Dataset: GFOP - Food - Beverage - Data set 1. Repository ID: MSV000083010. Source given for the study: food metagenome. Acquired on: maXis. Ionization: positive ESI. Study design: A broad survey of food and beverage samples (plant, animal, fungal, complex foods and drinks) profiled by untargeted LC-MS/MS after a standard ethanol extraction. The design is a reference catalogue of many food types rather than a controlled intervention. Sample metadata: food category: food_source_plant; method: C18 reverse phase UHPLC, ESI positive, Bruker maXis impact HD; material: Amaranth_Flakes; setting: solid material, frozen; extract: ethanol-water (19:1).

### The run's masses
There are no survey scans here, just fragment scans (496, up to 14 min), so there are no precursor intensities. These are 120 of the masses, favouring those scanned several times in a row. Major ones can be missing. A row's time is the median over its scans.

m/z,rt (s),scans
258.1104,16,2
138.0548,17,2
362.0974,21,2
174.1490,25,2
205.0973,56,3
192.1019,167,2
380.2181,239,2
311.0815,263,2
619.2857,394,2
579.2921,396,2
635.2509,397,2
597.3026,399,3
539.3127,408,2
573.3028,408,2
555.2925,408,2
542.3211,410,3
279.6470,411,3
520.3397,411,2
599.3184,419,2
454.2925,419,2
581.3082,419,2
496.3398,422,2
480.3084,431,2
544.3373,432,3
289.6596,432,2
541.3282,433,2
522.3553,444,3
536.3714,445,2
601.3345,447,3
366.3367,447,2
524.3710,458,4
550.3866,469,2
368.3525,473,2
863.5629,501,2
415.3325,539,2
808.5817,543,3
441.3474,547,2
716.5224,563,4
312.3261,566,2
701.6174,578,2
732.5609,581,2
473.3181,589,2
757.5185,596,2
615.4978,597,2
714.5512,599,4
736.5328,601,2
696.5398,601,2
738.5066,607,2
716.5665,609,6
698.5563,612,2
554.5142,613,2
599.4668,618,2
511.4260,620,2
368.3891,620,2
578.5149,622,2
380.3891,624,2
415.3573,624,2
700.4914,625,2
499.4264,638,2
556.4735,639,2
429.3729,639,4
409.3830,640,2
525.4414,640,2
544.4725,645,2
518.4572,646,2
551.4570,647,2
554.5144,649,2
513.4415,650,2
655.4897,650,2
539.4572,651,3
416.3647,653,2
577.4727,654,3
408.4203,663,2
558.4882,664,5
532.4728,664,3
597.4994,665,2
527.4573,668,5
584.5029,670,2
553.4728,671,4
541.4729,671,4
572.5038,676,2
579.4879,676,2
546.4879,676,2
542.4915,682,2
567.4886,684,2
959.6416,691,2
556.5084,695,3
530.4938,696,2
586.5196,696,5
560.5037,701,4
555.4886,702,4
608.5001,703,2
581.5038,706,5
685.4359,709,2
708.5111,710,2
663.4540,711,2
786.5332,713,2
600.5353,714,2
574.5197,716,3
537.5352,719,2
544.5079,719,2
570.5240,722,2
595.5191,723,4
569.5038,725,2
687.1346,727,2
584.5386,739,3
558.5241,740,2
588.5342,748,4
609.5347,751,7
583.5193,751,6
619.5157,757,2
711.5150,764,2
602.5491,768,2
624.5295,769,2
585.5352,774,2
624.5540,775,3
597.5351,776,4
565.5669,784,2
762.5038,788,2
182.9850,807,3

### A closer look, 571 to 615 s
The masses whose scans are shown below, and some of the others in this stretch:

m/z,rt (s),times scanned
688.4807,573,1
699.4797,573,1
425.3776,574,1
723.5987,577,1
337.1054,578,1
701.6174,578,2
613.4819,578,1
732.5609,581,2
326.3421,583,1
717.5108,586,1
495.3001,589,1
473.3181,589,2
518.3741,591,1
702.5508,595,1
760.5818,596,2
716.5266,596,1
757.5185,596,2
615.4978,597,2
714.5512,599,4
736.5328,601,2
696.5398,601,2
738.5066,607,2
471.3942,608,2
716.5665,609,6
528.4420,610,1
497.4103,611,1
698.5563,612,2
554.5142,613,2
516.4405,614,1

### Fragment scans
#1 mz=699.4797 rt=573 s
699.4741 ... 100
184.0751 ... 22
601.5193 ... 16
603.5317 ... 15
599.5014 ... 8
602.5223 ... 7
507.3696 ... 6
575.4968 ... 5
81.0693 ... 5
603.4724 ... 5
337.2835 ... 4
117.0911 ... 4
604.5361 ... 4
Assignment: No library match. Formula: undetermined. Low-mass fragments fit 117.0911 C6H13O2+, 81.0693 C6H9+.

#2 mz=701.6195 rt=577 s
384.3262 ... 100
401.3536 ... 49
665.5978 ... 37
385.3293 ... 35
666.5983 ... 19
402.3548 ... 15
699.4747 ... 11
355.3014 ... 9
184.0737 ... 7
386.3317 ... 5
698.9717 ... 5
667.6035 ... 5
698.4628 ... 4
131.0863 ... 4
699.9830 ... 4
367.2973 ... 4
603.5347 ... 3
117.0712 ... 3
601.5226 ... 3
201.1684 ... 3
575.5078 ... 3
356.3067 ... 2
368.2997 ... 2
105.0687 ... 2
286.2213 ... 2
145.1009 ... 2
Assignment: Tentative composition C44H81N2O4+. Estimated probability 0.67. Likely class: Fatty Acyls.
Candidates for C44H80N2O4 [M+H]+, with the chance of each:
0.28 CCCCCCC(O)CCCCCCCCCCC(=O)NCc1cccc(CNC(=O)CCCCCCCCCCC(O)CCCCCC)c1
0.17 CCCCCCC(O)CCCCCCCCCCC(=O)NCc1ccc(CNC(=O)CCCCCCCCCCC(O)CCCCCC)cc1
0.03 CCCCCCCC(O)CCCCCCCCCC(=O)NCc1cccc(CNC(=O)CCCCCCCCCC(O)CCCCCCC)c1
0.52 not listed
Fragment ions:
m/z 665.5978 C44H77N2O2+ (2 H2O lost)
m/z 401.3536 C26H45N2O+
m/z 384.3262 C26H42NO+
m/z 131.0863 C10H11+

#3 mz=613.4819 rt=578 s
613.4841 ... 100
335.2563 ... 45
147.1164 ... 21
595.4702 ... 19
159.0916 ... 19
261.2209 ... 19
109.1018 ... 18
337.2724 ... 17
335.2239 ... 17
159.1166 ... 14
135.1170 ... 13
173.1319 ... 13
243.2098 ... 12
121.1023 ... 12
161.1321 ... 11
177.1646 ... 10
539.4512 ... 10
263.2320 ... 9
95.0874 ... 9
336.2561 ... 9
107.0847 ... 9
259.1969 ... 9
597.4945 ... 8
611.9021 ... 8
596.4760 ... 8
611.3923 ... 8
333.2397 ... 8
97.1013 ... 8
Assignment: Tentative composition C39H65O5+.
Fragment ions:
m/z 613.4841 C39H65O5+ precursor
m/z 595.4702 C39H63O4+ (H2O lost)
m/z 337.2724 C21H37O3+
m/z 335.2563 C21H35O3+
m/z 261.2209 C18H29O+
m/z 243.2098 C18H27+
m/z 177.1646 C13H21+
m/z 173.1319 C13H17+
m/z 161.1321 C12H17+
m/z 159.1166 C12H15+
m/z 147.1164 C11H15+
m/z 135.1170 C10H15+
m/z 109.1018 C8H13+
m/z 107.0847 C8H11+
m/z 97.1013 C7H13+

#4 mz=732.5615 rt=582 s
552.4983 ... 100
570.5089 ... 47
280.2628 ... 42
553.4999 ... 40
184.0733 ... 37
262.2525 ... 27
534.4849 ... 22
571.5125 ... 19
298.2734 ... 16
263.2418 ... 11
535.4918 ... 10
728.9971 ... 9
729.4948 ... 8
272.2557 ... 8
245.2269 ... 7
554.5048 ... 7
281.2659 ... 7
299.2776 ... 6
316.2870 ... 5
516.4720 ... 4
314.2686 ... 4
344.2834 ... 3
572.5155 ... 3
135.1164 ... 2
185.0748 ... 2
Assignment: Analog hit: HexCer 34:0;O4 | [M+H]+ | delta -2.0157 | -H2. 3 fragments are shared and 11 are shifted. Ion C40H78NO10+, neutral C40H77NO10. The link is tentative.
Fragment ions:
m/z 314.2686 C18H36NO3+
m/z 298.2734 C18H36NO2+
m/z 280.2628 C18H34NO+
m/z 262.2525 C18H32N+
m/z 245.2269 C18H29+

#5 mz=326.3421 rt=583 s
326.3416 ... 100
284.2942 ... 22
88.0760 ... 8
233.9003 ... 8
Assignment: C21H44NO+; most likely C21H43NO as [M+H]+. No structure assigned. A better scan would help confirm this. Estimated probability 0.90.
Fragment ions:
m/z 326.3416 C21H44NO+ precursor
m/z 284.2942 C18H38NO+ (C3H6 lost)
m/z 88.0760 C4H10NO+

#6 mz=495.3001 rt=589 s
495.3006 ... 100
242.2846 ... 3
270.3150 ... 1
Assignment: Tentative composition C33H39N2O2+. A better scan would help confirm this.

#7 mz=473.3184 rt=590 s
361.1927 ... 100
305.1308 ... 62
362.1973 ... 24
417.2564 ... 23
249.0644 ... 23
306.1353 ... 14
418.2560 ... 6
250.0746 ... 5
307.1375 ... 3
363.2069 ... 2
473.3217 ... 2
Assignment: C29H46O3P+; most likely C29H45O3P as [M+H]+. No structure assigned. Estimated probability 0.94. Likely class: Benzene and substituted derivatives.
Candidates for C29H45O3P [M+H]+, with the chance of each:
0.25 CC(C)(C)c1ccc(OP(C)(=O)Oc2ccc(C(C)(C)C)cc2C(C)(C)C)c(C(C)(C)C)c1
0.14 bis(2,4-ditert-butylphenyl) methyl phosphite, COP(Oc1ccc(C(C)(C)C)cc1C(C)(C)C)Oc1ccc(C(C)(C)C)cc1C(C)(C)C
0.11 Cc1cc(C(C)(C)C)c(OP(O)Oc2ccc(C(C)(C)C)cc2C(C)(C)C)c(C(C)(C)C)c1
0.50 not listed
Fragment ions:
m/z 473.3217 C29H46O3P+ precursor
m/z 417.2564 C25H38O3P+ (C4H8 lost)
m/z 361.1927 C21H30O3P+ (C8H16 lost)
m/z 305.1308 C17H22O3P+ (C12H24 lost)

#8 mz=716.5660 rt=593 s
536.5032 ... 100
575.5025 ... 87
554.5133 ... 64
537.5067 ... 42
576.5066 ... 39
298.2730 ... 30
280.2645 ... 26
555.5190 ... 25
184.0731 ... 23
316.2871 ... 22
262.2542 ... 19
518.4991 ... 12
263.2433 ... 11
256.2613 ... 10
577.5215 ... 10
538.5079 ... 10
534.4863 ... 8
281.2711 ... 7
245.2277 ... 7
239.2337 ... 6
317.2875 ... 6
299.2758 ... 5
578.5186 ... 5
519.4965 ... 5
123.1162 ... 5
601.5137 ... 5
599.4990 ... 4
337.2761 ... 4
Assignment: C40H78NO9+; most likely C40H77NO9 as [M+H]+. No structure assigned. Estimated probability 0.97. Likely class: Fatty Acyls.
Fragment ions:
m/z 575.5025 C37H67O4+
m/z 554.5133 C34H68NO4+ (C6H10O5 lost)
m/z 536.5032 C34H66NO3+ (C6H12O6 lost)
m/z 534.4863 C34H64NO3+ (C6H14O6 lost)
m/z 298.2730 C18H36NO2+
m/z 280.2645 C18H34NO+
m/z 123.1162 C9H15+

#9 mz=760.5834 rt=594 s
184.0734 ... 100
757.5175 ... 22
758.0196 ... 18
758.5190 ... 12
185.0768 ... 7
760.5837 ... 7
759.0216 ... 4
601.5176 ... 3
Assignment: PC 34:1, C42H82NO8P, [M+H]+; phosphatidylcholine by its class-specific fragments.
Fragment ions:
m/z 760.5837 C42H83NO8P+ precursor
m/z 184.0734 C5H15NO4P+

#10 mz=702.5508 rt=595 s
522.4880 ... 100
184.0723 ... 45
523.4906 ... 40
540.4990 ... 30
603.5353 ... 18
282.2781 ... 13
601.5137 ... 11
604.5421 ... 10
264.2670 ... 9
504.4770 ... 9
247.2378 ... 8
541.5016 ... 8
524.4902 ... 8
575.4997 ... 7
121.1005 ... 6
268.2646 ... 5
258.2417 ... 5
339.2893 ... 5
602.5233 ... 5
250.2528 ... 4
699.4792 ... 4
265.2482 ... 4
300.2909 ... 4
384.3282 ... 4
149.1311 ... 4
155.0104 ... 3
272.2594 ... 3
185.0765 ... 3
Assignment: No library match. Formula: undetermined. Mass differences fit C6H10O5 to 540.4990, C6H12O6 to 522.4880. Low-mass fragments fit 121.1005 C9H13+.

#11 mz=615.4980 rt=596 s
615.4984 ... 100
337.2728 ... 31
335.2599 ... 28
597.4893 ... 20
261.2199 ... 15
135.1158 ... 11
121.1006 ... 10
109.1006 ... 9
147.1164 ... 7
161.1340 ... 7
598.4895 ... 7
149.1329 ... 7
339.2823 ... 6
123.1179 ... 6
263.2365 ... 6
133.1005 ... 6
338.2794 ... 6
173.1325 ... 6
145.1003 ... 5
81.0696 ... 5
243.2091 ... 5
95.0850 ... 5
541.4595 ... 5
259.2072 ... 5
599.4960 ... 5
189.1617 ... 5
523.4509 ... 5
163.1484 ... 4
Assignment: Tentative composition C39H67O5+.
Fragment ions:
m/z 615.4984 C39H67O5+ precursor
m/z 597.4893 C39H65O4+ (H2O lost)
m/z 541.4595 C36H61O3+ (C3H6O2 lost)
m/z 523.4509 C36H59O2+ (C3H8O3 lost)
m/z 337.2728 C21H37O3+
m/z 263.2365 C18H31O+
m/z 261.2199 C18H29O+
m/z 173.1325 C13H17+
m/z 163.1484 C12H19+
m/z 149.1329 C11H17+
m/z 147.1164 C11H15+
m/z 145.1003 C11H13+
m/z 135.1158 C10H15+
m/z 133.1005 C10H13+
m/z 121.1006 C9H13+
m/z 109.1006 C8H13+
m/z 95.0850 C7H11+
m/z 81.0696 C6H9+

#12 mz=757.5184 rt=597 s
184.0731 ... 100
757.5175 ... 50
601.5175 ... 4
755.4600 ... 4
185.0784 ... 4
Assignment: Tentative composition C41H75NO9P+. What was isolated is the M+1 isotope of that ion. Estimated probability 0.60.

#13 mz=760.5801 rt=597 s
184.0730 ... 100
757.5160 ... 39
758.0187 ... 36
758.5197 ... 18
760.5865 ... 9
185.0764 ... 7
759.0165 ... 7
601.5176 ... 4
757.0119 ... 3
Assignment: [M+H]+ of PC 34:1, C42H82NO8P. Estimated probability 0.98.
Fragment ions:
m/z 760.5865 C42H83NO8P+ precursor
m/z 601.5176 C39H69O4+
m/z 184.0730 C5H15NO4P+

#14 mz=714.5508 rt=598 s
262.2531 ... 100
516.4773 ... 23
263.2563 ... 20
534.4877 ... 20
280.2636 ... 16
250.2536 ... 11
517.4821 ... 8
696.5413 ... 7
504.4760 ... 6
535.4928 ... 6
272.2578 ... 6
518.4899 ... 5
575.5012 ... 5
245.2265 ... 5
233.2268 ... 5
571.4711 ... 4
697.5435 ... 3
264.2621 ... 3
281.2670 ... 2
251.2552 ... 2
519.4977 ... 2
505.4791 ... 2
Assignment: Tentatively the lipid HexCer 34:2;O3 (C40H75NO9, [M+H]+). Estimated probability 0.53.
Fragment ions:
m/z 696.5413 C40H74NO8+ (H2O lost)
m/z 575.5012 C37H67O4+ (C3H9NO5 lost)
m/z 571.4711 C37H63O4+
m/z 534.4877 C34H64NO3+ (C6H12O6 lost)
m/z 516.4773 C34H62NO2+ (C6H14O7 lost)
m/z 504.4760 C33H62NO2+
m/z 280.2636 C18H34NO+
m/z 272.2578 C16H34NO2+
m/z 262.2531 C18H32N+
m/z 250.2536 C17H32N+
m/z 245.2265 C18H29+
m/z 233.2268 C17H29+

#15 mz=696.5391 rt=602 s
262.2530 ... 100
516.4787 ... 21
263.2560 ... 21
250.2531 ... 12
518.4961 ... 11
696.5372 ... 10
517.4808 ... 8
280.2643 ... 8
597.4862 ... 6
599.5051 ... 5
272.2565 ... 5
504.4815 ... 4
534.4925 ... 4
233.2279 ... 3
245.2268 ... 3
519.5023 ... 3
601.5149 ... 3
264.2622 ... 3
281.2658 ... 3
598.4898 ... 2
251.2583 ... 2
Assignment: Comes out with scan 14, and the two masses fit one molecule, C40H75NO9, as [M+H]+ there and [M+H-H2O]+ here. So this ion is probably C40H74NO8+.
Fragment ions:
m/z 696.5372 C40H74NO8+ precursor
m/z 599.5051 C39H67O4+
m/z 597.4862 C39H65O4+
m/z 516.4787 C34H62NO2+ (C6H12O6 lost)
m/z 280.2643 C18H34NO+
m/z 262.2530 C18H32N+
m/z 250.2531 C17H32N+

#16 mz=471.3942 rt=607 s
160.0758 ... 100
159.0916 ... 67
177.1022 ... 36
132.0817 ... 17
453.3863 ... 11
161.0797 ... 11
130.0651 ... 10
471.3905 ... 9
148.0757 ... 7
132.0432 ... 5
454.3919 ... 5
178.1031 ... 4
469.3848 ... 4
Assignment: [M+H]+ of C30H50N2O2. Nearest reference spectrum N-arachinoyl-5-hydroxytryptamide, CCCCCCCCCCCCCCCCCCCC(=O)NCCc1c[nH]c2ccc(O)cc12; the fit is partial, so an isomer is as likely. Chain isomers are possible.
Fragment ions:
m/z 177.1022 C10H13N2O+
m/z 160.0758 C10H10NO+
m/z 159.0916 C10H11N2+
m/z 148.0757 C9H10NO+
m/z 130.0651 C9H8N+

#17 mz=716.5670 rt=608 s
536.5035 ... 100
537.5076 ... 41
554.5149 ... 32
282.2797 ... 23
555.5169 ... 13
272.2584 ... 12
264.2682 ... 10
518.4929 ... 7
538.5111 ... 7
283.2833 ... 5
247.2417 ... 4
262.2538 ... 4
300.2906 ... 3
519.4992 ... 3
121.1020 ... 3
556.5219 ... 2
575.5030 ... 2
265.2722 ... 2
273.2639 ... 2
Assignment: C40H78NO9+; most likely C40H77NO9 as [M+H]+. No structure assigned. Estimated probability 0.99. Likely class: Sphingolipids.
Fragment ions:
m/z 554.5149 C34H68NO4+ (C6H10O5 lost)
m/z 536.5035 C34H66NO3+ (C6H12O6 lost)
m/z 518.4929 C34H64NO2+ (C6H14O7 lost)
m/z 282.2797 C18H36NO+
m/z 272.2584 C16H34NO2+
m/z 264.2682 C18H34N+
m/z 262.2538 C18H32N+
m/z 247.2417 C18H31+

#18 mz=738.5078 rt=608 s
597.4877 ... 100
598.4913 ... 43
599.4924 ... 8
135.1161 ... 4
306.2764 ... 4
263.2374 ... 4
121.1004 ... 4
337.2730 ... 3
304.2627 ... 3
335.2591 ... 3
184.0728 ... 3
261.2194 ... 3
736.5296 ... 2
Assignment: Lipid: PE 36:5 (C41H72NO8P, [M+H]+).
Fragment ions:
m/z 597.4877 C39H65O4+ (C2H8NO4P lost)

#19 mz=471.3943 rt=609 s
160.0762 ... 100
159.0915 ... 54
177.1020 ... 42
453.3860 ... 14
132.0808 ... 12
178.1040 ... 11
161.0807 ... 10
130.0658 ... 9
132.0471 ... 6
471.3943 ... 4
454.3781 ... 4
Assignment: C30H50N2O2, [M+H]+: N-arachinoyl-5-hydroxytryptamide or an isomer (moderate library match). CCCCCCCCCCCCCCCCCCCC(=O)NCCc1c[nH]c2ccc(O)cc12 The spectrum does not place double bonds or branches.
Fragment ions:
m/z 471.3943 C30H51N2O2+ precursor
m/z 177.1020 C10H13N2O+
m/z 160.0762 C10H10NO+
m/z 159.0915 C10H11N2+
m/z 132.0808 C9H10N+
m/z 130.0658 C9H8N+

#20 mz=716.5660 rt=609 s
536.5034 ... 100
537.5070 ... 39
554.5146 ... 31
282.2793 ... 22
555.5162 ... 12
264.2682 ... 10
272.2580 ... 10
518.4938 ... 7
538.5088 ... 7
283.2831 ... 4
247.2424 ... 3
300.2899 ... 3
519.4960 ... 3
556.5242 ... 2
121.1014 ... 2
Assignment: C40H78NO9+; most likely C40H77NO9 as [M+H]+. No structure assigned. Estimated probability 0.99. Likely class: Sphingolipids.
Fragment ions:
m/z 554.5146 C34H68NO4+ (C6H10O5 lost)
m/z 536.5034 C34H66NO3+ (C6H12O6 lost)
m/z 518.4938 C34H64NO2+ (C6H14O7 lost)
m/z 282.2793 C18H36NO+
m/z 272.2580 C16H34NO2+
m/z 264.2682 C18H34N+

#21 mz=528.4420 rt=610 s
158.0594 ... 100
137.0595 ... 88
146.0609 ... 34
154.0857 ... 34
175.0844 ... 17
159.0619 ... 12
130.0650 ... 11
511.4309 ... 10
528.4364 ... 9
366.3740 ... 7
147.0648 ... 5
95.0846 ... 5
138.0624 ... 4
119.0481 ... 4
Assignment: Tentative composition C34H58NO3+. Estimated probability 0.81.
Fragment ions:
m/z 528.4364 C34H58NO3+ precursor
m/z 366.3740 C24H48NO+ (C10H10O2 lost)
m/z 158.0594 C10H8NO+
m/z 154.0857 C8H12NO2+
m/z 137.0595 C8H9O2+
m/z 130.0650 C9H8N+
m/z 119.0481 C8H7O+
m/z 95.0846 C7H11+

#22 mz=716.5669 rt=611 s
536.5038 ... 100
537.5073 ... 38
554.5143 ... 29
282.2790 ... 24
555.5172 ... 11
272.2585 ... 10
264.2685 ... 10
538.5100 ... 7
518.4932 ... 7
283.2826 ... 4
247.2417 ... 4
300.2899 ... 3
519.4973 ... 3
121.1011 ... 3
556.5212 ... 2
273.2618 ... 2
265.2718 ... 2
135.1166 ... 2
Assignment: C40H78NO9+; most likely C40H77NO9 as [M+H]+. No structure assigned. Estimated probability 0.99. Likely class: Sphingolipids.
Fragment ions:
m/z 554.5143 C34H68NO4+ (C6H10O5 lost)
m/z 536.5038 C34H66NO3+ (C6H12O6 lost)
m/z 518.4932 C34H64NO2+ (C6H14O7 lost)
m/z 282.2790 C18H36NO+
m/z 272.2585 C16H34NO2+
m/z 264.2685 C18H34N+

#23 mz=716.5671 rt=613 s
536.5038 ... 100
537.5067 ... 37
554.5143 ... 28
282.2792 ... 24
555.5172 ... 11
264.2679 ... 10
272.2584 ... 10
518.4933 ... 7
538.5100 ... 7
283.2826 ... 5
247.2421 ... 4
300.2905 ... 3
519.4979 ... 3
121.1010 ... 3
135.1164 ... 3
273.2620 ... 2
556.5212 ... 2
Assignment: C40H78NO9+; most likely C40H77NO9 as [M+H]+. No structure assigned. Estimated probability 0.99. Likely class: Sphingolipids.
Fragment ions:
m/z 554.5143 C34H68NO4+ (C6H10O5 lost)
m/z 536.5038 C34H66NO3+ (C6H12O6 lost)
m/z 518.4933 C34H64NO2+ (C6H14O7 lost)
m/z 282.2792 C18H36NO+
m/z 272.2584 C16H34NO2+
m/z 264.2679 C18H34N+
m/z 247.2421 C18H31+

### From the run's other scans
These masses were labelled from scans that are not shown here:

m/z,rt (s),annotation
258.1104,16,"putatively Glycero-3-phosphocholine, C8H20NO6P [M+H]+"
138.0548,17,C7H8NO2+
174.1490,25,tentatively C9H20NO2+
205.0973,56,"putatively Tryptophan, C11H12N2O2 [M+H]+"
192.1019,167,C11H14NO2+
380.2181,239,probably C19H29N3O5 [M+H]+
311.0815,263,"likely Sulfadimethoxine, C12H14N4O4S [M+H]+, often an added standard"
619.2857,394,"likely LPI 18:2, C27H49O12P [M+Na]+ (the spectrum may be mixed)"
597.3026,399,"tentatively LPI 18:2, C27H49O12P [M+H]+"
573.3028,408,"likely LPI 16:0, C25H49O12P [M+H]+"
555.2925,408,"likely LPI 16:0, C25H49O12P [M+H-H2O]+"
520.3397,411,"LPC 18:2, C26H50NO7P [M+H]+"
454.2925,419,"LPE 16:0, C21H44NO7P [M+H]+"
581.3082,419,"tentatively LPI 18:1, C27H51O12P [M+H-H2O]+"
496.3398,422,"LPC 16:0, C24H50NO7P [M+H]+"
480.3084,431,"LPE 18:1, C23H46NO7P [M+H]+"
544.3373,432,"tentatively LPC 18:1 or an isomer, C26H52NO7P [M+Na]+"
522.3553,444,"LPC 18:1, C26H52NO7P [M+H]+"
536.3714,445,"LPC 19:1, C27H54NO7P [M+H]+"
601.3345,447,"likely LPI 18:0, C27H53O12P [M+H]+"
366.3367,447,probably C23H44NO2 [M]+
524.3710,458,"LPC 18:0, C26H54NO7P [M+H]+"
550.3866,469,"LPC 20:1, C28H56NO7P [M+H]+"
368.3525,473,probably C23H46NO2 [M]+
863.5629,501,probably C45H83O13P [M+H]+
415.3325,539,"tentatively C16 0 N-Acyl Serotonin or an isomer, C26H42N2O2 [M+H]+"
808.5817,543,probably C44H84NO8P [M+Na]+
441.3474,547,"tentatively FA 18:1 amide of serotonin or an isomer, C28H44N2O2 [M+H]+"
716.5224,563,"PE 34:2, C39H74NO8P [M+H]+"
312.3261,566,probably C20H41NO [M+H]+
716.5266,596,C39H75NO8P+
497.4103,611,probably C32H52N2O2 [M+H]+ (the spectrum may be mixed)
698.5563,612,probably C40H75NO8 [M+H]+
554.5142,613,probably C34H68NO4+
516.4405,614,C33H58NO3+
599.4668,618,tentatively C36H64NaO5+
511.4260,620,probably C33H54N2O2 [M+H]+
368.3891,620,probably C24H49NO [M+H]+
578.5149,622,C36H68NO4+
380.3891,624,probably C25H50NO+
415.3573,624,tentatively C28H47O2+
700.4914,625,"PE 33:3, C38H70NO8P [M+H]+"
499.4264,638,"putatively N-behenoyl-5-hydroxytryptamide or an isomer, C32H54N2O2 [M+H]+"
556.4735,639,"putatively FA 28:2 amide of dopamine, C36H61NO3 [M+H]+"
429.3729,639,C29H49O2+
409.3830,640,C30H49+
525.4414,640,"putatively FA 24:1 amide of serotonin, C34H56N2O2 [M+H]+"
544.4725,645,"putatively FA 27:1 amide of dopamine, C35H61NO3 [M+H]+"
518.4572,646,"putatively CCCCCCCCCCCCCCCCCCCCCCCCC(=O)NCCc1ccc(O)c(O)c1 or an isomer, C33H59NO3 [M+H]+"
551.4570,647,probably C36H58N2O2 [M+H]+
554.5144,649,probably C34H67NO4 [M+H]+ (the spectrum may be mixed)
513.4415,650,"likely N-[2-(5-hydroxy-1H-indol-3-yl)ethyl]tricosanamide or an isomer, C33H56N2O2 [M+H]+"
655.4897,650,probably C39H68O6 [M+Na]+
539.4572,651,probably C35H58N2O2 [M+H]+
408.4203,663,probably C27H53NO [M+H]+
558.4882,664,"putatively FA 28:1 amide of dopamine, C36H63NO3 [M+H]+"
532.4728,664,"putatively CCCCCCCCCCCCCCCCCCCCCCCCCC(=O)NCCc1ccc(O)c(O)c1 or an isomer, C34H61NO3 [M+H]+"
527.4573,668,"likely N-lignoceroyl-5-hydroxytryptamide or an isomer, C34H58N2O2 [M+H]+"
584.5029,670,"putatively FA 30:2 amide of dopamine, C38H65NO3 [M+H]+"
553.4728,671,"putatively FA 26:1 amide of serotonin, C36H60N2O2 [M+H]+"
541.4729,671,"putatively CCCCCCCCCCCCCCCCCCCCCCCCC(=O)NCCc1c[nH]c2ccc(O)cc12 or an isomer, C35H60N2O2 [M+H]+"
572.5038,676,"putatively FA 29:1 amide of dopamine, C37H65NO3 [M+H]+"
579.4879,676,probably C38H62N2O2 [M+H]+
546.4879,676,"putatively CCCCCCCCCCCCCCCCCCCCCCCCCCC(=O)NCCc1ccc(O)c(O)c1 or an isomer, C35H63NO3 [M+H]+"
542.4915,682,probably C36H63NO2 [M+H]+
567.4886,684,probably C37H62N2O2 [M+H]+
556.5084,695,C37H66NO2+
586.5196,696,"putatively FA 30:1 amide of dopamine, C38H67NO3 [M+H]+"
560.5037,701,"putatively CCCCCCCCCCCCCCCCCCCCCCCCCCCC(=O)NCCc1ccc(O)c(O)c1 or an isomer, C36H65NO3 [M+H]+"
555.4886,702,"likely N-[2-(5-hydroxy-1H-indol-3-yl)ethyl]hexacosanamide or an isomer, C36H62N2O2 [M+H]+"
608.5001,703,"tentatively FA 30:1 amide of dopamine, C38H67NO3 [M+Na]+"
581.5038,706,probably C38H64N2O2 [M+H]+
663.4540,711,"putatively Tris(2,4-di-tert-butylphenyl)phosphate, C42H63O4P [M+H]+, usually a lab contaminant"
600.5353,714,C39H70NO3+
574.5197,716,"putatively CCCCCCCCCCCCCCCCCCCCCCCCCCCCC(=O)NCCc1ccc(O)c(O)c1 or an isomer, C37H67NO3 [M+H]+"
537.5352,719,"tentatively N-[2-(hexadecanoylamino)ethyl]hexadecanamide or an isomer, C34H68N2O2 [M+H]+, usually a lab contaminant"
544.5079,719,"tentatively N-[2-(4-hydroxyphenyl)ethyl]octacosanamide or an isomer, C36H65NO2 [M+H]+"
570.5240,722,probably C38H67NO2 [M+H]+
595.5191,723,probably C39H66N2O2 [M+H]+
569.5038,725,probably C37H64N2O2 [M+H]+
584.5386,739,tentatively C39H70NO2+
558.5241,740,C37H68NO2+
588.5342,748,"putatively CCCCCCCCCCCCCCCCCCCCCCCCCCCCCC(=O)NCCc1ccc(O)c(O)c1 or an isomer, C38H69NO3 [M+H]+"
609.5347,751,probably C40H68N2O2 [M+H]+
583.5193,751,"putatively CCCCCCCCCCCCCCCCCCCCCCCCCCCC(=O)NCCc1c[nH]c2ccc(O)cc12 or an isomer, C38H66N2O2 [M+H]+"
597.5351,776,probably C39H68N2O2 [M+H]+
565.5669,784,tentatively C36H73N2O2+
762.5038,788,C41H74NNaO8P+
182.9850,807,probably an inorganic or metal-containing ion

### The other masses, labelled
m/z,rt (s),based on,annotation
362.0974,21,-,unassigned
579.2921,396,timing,probably [M+H-H2O]+ of the molecule that gives 597.3026 (tentatively LPI 18:2)
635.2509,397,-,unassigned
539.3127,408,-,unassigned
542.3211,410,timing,probably [M+Na]+ of the molecule that gives 520.3397 (LPC 18:2)
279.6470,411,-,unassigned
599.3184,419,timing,probably [M+H]+ of the molecule that gives 581.3082 (tentatively LPI 18:1)
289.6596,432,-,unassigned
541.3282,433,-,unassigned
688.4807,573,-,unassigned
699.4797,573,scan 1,unassigned
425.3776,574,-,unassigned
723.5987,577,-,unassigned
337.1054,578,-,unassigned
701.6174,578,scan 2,tentatively C44H81N2O4+
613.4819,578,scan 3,tentatively C39H65O5+
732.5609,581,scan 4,probably C40H77NO10 [M+H]+
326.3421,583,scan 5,probably C21H43NO [M+H]+
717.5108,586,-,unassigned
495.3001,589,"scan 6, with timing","tentatively C33H39N2O2+, though it may just be [M+Na]+ of the molecule that gives 473.3181 (C29H45O3P)"
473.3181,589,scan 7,probably C29H45O3P [M+H]+
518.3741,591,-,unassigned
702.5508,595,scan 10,unassigned
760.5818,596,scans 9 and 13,"PC 34:1, C42H82NO8P [M+H]+"
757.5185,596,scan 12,perhaps an isotope peak of C41H75NO9P+
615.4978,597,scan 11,tentatively C39H67O5+
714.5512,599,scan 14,"tentatively HexCer 34:2;O3, C40H75NO9 [M+H]+"
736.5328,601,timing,probably [M+Na]+ of the molecule that gives 714.5512 (tentatively HexCer 34:2;O3)
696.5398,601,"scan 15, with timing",probably [M+H-H2O]+ of the molecule that gives 714.5512 (tentatively HexCer 34:2;O3)
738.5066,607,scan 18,"PE 36:5, C41H72NO8P [M+H]+"
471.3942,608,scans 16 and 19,"tentatively N-arachinoyl-5-hydroxytryptamide or an isomer, C30H50N2O2 [M+H]+"
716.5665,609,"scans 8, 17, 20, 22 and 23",probably C40H77NO9 [M+H]+
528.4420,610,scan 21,tentatively C34H58NO3+
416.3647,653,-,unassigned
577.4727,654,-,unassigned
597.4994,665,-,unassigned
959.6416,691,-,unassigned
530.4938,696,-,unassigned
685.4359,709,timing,"probably [M+Na]+ of the molecule that gives 663.4540 (putatively Tris(2,4-di-tert-butylphenyl)phosphate), usually a lab contaminant"
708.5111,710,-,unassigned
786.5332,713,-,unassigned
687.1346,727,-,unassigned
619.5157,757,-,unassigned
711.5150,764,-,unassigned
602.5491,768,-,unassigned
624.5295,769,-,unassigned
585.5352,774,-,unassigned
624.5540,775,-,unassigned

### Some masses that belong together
- At 399 s, 2 masses probably come from one molecule, tentatively LPI 18:2 (C27H49O12P): 597.3026 [M+H]+ and 579.2921 [M+H-H2O]+.
- At 411 s, 2 masses probably come from one molecule, LPC 18:2 (C26H50NO7P): 520.3397 [M+H]+ and 542.3211 [M+Na]+.
- At 419 s, 2 masses probably come from one molecule, tentatively LPI 18:1 (C27H51O12P): 581.3082 [M+H-H2O]+ and 599.3184 [M+H]+.
- At 599 s, 3 masses probably come from one molecule, tentatively HexCer 34:2;O3 (C40H75NO9): 714.5512 [M+H]+, 736.5328 [M+Na]+ and 696.5398 [M+H-H2O]+.
- At 711 s, 2 masses probably come from one molecule, putatively Tris(2,4-di-tert-butylphenyl)phosphate (C42H63O4P), usually a lab contaminant: 663.4540 [M+H]+ and 685.4359 [M+Na]+.